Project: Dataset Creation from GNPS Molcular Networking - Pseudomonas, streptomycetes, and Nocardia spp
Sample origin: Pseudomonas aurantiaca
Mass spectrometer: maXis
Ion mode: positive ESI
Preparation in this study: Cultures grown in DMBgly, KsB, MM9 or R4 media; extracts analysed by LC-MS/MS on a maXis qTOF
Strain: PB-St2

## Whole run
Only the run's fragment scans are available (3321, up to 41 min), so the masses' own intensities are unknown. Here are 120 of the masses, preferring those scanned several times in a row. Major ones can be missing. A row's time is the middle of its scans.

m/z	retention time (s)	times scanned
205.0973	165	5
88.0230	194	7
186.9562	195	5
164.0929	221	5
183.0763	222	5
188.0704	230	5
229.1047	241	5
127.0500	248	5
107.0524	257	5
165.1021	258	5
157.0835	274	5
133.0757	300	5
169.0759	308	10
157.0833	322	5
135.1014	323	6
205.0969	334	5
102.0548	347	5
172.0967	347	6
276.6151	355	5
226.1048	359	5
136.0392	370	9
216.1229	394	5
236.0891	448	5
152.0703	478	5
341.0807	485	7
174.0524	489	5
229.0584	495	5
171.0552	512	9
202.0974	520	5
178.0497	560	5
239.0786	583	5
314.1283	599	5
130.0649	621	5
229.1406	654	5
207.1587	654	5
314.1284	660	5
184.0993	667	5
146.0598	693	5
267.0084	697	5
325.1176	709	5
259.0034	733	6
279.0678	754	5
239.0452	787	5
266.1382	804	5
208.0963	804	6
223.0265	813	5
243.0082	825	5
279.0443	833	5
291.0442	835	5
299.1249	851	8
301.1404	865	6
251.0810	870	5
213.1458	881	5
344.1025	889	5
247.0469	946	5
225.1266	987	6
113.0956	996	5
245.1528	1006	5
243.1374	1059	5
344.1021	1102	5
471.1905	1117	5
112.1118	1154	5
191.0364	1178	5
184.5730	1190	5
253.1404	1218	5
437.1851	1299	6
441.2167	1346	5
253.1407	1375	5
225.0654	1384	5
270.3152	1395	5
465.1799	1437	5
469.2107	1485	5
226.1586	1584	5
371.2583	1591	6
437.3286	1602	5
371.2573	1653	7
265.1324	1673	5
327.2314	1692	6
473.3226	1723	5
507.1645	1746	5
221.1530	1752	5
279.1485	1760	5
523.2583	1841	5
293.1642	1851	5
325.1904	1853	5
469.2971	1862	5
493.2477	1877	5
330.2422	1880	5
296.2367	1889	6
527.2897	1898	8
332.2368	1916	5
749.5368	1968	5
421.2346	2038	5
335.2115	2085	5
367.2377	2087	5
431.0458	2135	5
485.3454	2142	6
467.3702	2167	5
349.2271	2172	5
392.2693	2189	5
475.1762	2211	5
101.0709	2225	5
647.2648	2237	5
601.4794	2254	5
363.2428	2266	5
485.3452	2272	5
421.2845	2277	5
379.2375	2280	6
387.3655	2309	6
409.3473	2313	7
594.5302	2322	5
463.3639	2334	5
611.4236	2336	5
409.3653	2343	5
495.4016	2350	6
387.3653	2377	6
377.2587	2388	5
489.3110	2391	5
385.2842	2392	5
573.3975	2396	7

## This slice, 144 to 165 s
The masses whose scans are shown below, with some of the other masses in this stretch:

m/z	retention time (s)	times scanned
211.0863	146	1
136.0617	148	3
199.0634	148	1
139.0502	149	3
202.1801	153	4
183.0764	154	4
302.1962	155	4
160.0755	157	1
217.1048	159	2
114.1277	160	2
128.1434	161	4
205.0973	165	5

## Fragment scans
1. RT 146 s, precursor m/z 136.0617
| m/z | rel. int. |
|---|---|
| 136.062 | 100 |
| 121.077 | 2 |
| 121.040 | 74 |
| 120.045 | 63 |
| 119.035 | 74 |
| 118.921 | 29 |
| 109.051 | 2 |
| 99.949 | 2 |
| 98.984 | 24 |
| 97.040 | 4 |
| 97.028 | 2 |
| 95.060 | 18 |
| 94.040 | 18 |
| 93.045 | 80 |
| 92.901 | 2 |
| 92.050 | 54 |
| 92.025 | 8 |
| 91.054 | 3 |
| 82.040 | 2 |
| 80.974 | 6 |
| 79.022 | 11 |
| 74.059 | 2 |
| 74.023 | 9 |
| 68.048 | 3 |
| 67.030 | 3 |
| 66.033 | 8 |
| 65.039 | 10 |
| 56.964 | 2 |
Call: Composition C5H6N5+; not identified further. This scan alone may not settle the call.

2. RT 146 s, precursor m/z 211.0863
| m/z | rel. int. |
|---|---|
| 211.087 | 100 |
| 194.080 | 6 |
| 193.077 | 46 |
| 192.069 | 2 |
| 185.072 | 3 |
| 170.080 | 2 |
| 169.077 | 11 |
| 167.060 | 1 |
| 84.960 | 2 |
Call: Likely formula C13H10N2O ([M+H]+, ion C13H11N2O+).

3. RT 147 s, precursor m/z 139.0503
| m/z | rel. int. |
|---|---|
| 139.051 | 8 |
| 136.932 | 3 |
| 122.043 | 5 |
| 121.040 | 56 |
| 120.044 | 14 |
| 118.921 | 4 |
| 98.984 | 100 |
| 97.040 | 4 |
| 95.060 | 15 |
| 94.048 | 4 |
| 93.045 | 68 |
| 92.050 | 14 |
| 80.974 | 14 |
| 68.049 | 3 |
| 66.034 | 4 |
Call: Ion formula probably C6H7N2O2+. This spectrum alone may not be enough to confirm it.

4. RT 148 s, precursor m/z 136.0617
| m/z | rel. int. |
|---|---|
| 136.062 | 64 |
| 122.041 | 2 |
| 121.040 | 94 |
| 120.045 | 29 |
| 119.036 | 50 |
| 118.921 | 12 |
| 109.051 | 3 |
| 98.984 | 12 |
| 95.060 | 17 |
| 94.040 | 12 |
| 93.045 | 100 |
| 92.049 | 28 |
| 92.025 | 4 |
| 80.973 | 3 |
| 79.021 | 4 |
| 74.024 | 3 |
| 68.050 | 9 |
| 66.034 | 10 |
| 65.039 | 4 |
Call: Composition C5H6N5+; not identified further. This scan alone may not settle the call.

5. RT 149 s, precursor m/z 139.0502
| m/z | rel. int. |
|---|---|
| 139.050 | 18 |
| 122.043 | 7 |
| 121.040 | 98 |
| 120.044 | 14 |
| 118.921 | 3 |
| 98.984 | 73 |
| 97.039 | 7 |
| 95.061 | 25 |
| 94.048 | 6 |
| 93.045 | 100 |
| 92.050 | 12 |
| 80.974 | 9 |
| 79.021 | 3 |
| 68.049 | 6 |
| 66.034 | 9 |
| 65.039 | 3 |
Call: Likely Urocanic acid, O=C(O)C=Cc1cnc[nH]1 (C6H6N2O2, [M+H]+).
Structure candidates for C6H6N2O2 [M+H]+, most likely first:
Urocanic acid, O=C(O)C=Cc1cnc[nH]1 (0.84)
not listed (0.16)

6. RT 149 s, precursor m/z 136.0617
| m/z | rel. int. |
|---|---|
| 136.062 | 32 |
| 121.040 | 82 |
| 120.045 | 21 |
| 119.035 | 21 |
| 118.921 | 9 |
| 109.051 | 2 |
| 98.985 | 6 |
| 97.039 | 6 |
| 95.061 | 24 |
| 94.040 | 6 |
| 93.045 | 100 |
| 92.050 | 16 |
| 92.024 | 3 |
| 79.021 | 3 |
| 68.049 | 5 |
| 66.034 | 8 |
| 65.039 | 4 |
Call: Composition C5H6N5+; not identified further.

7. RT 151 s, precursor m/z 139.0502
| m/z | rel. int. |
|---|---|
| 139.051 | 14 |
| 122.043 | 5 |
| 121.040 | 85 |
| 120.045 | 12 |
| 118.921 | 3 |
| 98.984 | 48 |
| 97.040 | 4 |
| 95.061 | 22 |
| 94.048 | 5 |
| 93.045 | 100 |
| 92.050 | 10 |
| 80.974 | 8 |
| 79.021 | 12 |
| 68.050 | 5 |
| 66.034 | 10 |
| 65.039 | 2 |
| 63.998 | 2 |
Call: Likely Urocanic acid, O=C(O)C=Cc1cnc[nH]1 (C6H6N2O2, [M+H]+). Class: Azoles.
Structure candidates for C6H6N2O2 [M+H]+, most likely first:
Urocanic acid, O=C(O)C=Cc1cnc[nH]1 (0.85)
not listed (0.15)

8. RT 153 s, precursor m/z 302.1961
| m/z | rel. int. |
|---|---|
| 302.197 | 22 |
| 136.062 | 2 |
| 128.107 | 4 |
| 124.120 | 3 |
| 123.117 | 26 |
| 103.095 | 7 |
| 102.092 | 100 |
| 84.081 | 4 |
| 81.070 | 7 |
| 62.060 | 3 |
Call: Tentatively CC1(C)CC(OC(=O)CCC(=O)O)CC(C)(C)N1CCO or a related isomer (C15H27NO5, [M+H]+).
Structure candidates for C15H27NO5 [M+H]+, most likely first:
CC1(C)CC(OC(=O)CCC(=O)O)CC(C)(C)N1CCO (0.38)
CC1(C)CC(O)CC(C)(C)N1CCOC(=O)CCC(=O)O (0.05)
CCON1C(C)(C)CC(OC(=O)CCC(=O)O)CC1(C)C (0.04)
CC(O)N1C(C)(C)CC(OC(=O)CCC(=O)O)CC1(C)C (0.03)
not listed (0.50)

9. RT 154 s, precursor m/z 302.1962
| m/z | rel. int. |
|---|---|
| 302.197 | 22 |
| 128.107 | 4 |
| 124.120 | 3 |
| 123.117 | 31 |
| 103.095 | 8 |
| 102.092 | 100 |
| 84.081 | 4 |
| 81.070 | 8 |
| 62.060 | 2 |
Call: Tentatively CC1(C)CC(OC(=O)CCC(=O)O)CC(C)(C)N1CCO or a related isomer (C15H27NO5, [M+H]+).
Structure candidates for C15H27NO5 [M+H]+, most likely first:
CC1(C)CC(OC(=O)CCC(=O)O)CC(C)(C)N1CCO (0.38)
CC1(C)CC(O)CC(C)(C)N1CCOC(=O)CCC(=O)O (0.05)
CCON1C(C)(C)CC(OC(=O)CCC(=O)O)CC1(C)C (0.04)
CC(O)N1C(C)(C)CC(OC(=O)CCC(=O)O)CC1(C)C (0.03)
not listed (0.50)

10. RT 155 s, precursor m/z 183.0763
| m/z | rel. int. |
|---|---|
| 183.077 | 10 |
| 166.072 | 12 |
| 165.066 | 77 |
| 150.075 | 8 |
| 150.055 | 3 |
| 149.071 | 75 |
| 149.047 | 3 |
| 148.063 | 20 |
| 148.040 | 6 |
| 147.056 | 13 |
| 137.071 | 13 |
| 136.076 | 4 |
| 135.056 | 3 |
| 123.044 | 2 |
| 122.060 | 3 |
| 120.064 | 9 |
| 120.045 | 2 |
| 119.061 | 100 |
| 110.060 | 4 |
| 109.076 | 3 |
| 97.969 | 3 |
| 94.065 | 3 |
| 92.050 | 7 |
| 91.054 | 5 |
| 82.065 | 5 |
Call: Likely formula C8H10N2O3 ([M+H]+, ion C8H11N2O3+).
Structure candidates for C8H10N2O3 [M+H]+, most likely first:
Cc1ncc(CO)c(C=NO)c1O (0.30)
Cc1c(CO)cnc(C=NO)c1O (0.08)
not listed (0.62)

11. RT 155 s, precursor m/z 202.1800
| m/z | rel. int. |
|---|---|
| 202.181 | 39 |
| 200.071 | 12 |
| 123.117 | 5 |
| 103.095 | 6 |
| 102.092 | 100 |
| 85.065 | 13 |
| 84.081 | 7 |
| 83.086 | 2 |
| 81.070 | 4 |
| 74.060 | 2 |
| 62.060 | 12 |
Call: Neutral formula C11H23NO2 ([M+H]+); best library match 4-Hydroxy-1-(2-hydroxyethyl)-2,2,6,6-tetramethylpiperidine, SMILES CC1(C)CC(O)CC(C)(C)N1CCO.

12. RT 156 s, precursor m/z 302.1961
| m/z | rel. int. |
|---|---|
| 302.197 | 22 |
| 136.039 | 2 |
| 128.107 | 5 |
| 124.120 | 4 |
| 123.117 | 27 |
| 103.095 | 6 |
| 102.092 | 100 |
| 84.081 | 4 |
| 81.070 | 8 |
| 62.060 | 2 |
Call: Tentatively CC1(C)CC(OC(=O)CCC(=O)O)CC(C)(C)N1CCO or a related isomer (C15H27NO5, [M+H]+).
Structure candidates for C15H27NO5 [M+H]+, most likely first:
CC1(C)CC(OC(=O)CCC(=O)O)CC(C)(C)N1CCO (0.38)
CC1(C)CC(O)CC(C)(C)N1CCOC(=O)CCC(=O)O (0.05)
CCON1C(C)(C)CC(OC(=O)CCC(=O)O)CC1(C)C (0.04)
CC(O)N1C(C)(C)CC(OC(=O)CCC(=O)O)CC1(C)C (0.03)
not listed (0.50)

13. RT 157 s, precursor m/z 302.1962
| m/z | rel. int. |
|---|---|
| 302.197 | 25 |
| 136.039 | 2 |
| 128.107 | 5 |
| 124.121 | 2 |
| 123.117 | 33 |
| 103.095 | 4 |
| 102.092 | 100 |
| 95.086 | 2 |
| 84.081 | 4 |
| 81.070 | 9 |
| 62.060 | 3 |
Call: Tentatively CC1(C)CC(OC(=O)CCC(=O)O)CC(C)(C)N1CCO or a related isomer (C15H27NO5, [M+H]+).
Structure candidates for C15H27NO5 [M+H]+, most likely first:
CC1(C)CC(OC(=O)CCC(=O)O)CC(C)(C)N1CCO (0.38)
CC1(C)CC(O)CC(C)(C)N1CCOC(=O)CCC(=O)O (0.05)
CCON1C(C)(C)CC(OC(=O)CCC(=O)O)CC1(C)C (0.04)
CC(O)N1C(C)(C)CC(OC(=O)CCC(=O)O)CC1(C)C (0.03)
not listed (0.50)

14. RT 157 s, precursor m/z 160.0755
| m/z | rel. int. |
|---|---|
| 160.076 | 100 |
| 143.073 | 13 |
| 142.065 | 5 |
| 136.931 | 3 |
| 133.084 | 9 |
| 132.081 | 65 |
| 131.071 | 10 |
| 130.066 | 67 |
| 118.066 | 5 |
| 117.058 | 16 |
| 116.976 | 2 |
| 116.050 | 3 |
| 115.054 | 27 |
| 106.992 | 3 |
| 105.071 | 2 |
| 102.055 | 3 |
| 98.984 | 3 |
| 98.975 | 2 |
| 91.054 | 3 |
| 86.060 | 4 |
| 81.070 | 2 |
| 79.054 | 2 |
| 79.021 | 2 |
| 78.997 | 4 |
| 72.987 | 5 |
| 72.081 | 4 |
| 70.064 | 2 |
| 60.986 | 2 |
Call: Likely formula C10H9NO ([M+H]+, ion C10H10NO+).
Structure candidates for C10H9NO [M+H]+, most likely first:
quinolin-4-ylmethanol, OCc1ccnc2ccccc12 (0.35)
not listed (0.65)

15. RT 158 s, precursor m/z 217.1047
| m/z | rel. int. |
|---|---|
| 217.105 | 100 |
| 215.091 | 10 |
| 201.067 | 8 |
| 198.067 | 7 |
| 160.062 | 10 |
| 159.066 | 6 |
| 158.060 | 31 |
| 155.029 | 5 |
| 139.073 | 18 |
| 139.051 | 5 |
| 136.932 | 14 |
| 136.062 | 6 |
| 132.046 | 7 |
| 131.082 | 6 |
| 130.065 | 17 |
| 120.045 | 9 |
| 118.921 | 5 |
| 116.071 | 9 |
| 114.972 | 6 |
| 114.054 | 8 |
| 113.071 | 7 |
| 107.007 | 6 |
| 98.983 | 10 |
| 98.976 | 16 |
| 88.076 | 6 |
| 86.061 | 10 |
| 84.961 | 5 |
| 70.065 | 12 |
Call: Low-mass fragments fit 113.071 C5H9N2O+, 88.076 C4H10NO+, 70.065 C4H8N+. Commonly read as 70.065 (proline immonium), though other structures fit.

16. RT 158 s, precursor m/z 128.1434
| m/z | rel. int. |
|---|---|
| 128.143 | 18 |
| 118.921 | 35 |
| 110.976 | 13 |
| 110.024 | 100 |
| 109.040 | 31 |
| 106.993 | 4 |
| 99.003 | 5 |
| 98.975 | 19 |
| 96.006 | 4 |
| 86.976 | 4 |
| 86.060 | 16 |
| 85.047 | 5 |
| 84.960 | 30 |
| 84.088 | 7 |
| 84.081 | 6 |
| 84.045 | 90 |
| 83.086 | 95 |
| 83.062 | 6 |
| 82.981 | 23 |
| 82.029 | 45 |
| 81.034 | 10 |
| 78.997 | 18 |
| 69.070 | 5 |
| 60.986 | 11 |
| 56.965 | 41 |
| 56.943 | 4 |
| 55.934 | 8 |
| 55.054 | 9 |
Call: Composition C8H18N+; not identified further. Some main peaks are unassigned, so the spectrum may be mixed.

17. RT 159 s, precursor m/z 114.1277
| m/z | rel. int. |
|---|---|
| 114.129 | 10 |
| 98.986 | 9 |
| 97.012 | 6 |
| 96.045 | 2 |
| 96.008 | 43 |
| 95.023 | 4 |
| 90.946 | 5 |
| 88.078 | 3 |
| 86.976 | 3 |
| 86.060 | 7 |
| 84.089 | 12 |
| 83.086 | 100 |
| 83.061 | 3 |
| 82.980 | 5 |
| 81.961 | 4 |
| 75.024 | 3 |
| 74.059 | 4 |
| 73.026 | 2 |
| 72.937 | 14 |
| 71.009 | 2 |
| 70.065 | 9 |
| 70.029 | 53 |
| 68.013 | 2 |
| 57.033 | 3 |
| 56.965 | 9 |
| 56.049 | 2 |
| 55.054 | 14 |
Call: Composition C7H16N+; not identified further.

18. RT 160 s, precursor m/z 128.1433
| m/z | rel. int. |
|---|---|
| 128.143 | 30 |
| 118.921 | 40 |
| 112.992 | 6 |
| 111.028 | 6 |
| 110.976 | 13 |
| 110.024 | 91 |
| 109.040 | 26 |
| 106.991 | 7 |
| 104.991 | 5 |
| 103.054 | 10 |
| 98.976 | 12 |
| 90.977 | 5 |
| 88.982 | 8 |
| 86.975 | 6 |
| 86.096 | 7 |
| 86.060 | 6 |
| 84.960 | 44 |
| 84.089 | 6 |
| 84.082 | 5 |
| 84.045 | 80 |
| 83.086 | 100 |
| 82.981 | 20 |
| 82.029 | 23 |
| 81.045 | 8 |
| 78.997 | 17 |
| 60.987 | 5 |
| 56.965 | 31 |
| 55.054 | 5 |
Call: Composition C8H18N+; not identified further. Some main peaks are unassigned, so the spectrum may be mixed.

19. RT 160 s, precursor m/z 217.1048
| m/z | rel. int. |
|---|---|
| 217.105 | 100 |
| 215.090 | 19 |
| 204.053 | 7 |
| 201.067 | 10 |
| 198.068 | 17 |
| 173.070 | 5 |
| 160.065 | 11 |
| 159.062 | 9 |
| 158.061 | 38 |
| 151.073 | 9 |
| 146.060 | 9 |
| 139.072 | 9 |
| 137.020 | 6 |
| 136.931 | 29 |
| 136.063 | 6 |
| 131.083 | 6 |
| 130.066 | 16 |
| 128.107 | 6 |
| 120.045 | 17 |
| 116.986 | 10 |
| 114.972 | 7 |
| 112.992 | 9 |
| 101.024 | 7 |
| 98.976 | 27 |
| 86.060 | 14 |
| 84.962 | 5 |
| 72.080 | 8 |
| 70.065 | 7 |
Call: Low-mass fragments fit 86.060 C4H8NO+, 72.080 C4H10N+, 70.065 C4H8N+. Commonly read as 70.065 (proline immonium), though other structures fit.

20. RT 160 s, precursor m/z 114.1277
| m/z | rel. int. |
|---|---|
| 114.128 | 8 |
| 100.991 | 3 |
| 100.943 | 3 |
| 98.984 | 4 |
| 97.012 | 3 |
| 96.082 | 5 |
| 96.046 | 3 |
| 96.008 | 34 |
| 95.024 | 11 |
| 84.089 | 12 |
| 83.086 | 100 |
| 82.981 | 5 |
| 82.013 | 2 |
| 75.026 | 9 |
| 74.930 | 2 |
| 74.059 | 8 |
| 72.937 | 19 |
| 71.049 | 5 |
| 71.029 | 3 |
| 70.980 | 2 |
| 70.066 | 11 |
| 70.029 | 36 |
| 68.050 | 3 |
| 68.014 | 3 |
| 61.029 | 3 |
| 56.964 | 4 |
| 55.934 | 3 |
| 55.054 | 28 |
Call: Likely formula C7H15N ([M+H]+, ion C7H16N+). Class: Organonitrogen compounds.
Structure candidates for C7H15N [M+H]+, most likely first:
N-methylcyclohexylamine, CNC1CCCCC1 (0.29)
not listed (0.71)

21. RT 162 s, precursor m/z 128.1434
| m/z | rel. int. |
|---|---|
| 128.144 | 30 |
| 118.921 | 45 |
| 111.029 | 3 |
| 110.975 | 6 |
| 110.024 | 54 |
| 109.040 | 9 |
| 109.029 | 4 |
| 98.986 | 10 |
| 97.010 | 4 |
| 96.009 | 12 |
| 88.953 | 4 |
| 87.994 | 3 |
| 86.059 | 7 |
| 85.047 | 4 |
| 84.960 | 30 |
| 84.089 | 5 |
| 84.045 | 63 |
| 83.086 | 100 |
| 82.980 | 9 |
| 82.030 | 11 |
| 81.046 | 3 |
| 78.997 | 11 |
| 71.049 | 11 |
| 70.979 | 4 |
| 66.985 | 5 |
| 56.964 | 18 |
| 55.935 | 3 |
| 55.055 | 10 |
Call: Composition C8H18N+; not identified further. Some main peaks are unassigned, so the spectrum may be mixed.

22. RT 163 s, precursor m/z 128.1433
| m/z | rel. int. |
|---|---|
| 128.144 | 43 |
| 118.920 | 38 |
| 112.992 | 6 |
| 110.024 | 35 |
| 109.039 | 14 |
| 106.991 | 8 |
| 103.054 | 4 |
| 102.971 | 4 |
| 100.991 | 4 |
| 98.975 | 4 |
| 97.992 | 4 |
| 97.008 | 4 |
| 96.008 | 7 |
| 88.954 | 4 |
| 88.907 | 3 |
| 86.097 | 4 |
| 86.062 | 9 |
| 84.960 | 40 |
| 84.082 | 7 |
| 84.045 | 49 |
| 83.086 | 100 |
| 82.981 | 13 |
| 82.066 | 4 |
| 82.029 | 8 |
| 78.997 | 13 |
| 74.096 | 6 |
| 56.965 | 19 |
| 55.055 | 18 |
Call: Composition C8H18N+; not identified further. Some main peaks are unassigned, so the spectrum may be mixed.

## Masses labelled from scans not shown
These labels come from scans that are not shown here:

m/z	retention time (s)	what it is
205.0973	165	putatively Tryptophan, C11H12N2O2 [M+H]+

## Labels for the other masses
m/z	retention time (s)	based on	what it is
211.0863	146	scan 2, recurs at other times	probably C13H10N2O [M+H]+ (perhaps background, or a peak's tail)
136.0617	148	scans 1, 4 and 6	probably C5H6N5+
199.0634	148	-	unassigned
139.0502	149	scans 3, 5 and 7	likely Urocanic acid, C6H6N2O2 [M+H]+
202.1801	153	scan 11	putatively 4-Hydroxy-1-(2-hydroxyethyl)-2,2,6,6-tetramethylpiperidine, C11H23NO2 [M+H]+, usually a lab contaminant
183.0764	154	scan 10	probably C8H10N2O3 [M+H]+
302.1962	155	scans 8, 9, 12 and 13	tentatively CC1(C)CC(OC(=O)CCC(=O)O)CC(C)(C)N1CCO or an isomer, C15H27NO5 [M+H]+, usually a lab contaminant
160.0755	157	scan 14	probably C10H9NO [M+H]+
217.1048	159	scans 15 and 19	unassigned
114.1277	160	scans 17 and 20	probably C7H15N [M+H]+
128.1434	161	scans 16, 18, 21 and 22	probably C8H18N+ (the spectrum may be mixed)